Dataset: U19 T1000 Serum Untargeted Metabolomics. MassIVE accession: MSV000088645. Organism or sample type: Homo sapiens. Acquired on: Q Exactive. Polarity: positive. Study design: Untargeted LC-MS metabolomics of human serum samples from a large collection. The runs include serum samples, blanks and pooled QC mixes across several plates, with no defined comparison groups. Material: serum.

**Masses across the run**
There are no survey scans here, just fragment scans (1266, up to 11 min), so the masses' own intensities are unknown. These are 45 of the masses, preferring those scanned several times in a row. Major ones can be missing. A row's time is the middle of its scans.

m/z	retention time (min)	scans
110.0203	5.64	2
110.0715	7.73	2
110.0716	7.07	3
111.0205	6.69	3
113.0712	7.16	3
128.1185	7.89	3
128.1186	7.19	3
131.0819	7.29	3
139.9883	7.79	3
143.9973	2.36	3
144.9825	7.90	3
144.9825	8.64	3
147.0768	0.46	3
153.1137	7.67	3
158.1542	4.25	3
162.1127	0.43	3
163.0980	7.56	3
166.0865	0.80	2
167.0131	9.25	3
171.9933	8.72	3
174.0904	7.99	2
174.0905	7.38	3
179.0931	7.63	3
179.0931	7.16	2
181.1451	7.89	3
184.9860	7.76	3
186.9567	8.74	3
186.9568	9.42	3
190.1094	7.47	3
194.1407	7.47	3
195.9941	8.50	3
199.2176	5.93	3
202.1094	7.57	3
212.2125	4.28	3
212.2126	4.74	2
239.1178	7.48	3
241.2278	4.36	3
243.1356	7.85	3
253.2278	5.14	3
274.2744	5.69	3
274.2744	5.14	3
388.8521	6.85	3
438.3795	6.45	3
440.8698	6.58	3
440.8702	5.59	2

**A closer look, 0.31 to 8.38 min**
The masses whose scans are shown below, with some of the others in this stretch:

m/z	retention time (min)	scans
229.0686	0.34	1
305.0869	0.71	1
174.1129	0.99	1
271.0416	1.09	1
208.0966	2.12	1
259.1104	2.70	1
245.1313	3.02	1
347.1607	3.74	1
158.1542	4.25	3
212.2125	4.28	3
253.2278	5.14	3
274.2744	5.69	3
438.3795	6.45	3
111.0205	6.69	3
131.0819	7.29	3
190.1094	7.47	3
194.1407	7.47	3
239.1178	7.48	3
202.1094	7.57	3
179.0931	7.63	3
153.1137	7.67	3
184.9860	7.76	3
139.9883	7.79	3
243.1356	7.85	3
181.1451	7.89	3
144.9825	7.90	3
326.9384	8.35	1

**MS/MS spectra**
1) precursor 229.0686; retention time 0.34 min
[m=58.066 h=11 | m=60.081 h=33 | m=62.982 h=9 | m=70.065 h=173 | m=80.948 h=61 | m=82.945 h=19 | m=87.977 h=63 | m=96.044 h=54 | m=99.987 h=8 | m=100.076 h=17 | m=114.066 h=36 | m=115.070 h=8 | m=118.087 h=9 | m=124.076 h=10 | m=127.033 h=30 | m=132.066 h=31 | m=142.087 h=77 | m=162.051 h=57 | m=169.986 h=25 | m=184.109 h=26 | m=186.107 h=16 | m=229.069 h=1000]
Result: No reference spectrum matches. No confident formula. Low-mass fragments fit 124.076 C7H10NO+, 114.066 C4H8N3O+, 96.044 C5H6NO+, 70.065 C4H8N+, 58.066 C3H8N+.

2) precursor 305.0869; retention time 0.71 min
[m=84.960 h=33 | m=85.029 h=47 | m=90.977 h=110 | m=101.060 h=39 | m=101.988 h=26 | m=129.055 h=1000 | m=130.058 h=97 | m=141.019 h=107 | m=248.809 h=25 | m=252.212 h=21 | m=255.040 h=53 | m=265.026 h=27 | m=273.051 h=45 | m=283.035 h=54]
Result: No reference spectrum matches. Ranked ion formulas (unconfirmed): C12H17O9+ 0.47. Losses from the precursor: C6H8O6 to 129.055. Low-mass fragments fit 141.019 C6H5O4+, 129.055 C6H9O3+.

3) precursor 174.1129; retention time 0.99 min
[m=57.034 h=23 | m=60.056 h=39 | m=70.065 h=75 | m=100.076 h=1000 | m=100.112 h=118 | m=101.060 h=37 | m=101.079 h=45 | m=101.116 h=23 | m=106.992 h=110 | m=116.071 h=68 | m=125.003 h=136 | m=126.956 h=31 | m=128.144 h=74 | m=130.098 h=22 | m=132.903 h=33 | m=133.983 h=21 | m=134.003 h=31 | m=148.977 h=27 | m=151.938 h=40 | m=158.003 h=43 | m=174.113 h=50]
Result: Likely formula C8H15NO3 ([M+H]+, ion C8H16NO3+). Estimated probability 0.73.

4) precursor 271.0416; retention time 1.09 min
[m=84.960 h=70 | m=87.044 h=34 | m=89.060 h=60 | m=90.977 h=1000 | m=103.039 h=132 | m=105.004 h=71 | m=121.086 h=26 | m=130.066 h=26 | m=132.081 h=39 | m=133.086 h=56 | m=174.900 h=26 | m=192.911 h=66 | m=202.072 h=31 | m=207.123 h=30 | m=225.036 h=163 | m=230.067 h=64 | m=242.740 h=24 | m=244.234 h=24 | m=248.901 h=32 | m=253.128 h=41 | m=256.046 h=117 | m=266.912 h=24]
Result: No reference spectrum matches. No confident formula. Losses from the precursor: CH2O2 to 225.036, C6H12O6 to 90.977. Low-mass fragments fit 103.039 C4H7O3+, 89.060 C4H9O2+.

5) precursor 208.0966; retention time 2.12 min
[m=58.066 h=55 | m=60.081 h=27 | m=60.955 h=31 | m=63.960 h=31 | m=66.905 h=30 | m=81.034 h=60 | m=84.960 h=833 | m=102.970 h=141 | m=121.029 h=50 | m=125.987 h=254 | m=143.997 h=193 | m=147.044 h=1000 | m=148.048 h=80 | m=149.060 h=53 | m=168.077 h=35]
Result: Ion formula probably C11H14NO3+. Some main peaks are unassigned, so the spectrum may be mixed.

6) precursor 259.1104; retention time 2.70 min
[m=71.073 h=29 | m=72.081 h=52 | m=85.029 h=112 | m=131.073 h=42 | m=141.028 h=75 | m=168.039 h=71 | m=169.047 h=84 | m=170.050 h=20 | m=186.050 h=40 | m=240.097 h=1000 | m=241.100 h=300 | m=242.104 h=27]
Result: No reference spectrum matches. No confident formula. Low-mass fragments fit 85.029 C4H5O2+, 72.081 C4H10N+.

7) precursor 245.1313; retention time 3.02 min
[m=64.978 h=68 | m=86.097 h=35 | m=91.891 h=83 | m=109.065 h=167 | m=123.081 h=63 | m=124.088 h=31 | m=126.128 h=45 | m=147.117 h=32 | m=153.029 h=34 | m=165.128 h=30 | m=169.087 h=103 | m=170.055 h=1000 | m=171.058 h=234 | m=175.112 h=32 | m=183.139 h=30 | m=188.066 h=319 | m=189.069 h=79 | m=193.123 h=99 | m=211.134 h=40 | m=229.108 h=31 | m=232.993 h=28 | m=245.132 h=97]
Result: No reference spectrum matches. No confident formula. Low-mass fragments fit 123.081 C8H11O+, 109.065 C7H9O+.

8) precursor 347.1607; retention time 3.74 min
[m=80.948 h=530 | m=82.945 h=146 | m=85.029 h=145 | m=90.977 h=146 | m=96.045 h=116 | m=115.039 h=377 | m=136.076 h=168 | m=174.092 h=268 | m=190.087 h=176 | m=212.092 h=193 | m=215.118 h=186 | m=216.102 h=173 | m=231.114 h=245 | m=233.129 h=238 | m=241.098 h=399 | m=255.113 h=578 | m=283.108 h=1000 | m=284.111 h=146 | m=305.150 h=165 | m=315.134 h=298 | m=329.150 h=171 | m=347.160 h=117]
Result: Assigned product ions: 283.108 C16H15N2O3+, 255.113 C15H15N2O2+, 241.098 C14H13N2O2+, 115.039 C5H7O3+. Likely formula C18H22N2O5 ([M+H]+, ion C18H23N2O5+). Estimated probability 0.88.

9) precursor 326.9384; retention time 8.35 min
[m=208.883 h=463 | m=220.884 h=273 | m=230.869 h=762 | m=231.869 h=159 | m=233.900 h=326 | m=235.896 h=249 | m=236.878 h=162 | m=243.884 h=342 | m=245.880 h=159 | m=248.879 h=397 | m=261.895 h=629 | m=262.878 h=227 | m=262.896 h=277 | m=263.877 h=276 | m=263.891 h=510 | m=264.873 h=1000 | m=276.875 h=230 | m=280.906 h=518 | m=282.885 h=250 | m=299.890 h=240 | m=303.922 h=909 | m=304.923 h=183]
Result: Likely inorganic or metal-containing ion. Estimated probability 0.80.

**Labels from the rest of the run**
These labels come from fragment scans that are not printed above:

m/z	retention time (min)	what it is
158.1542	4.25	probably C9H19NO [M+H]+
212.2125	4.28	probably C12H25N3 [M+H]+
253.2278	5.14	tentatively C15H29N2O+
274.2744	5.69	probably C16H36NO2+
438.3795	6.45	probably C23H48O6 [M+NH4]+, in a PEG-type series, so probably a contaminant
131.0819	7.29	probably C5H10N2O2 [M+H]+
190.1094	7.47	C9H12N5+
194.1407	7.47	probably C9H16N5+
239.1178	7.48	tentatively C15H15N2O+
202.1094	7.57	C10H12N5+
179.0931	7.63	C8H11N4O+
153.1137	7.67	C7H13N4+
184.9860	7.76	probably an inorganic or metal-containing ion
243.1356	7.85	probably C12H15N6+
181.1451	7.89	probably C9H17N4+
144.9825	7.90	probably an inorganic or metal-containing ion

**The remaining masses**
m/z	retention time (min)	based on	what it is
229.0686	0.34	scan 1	unknown
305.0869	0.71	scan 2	unknown
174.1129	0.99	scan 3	probably C8H15NO3 [M+H]+
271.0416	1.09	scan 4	unknown
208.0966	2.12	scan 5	tentatively C11H14NO3+ (the spectrum may be mixed)
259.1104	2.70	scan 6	unknown
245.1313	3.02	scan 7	unknown
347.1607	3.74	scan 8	probably C18H22N2O5 [M+H]+
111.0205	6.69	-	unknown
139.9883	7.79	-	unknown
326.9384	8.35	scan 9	probably an inorganic or metal-containing ion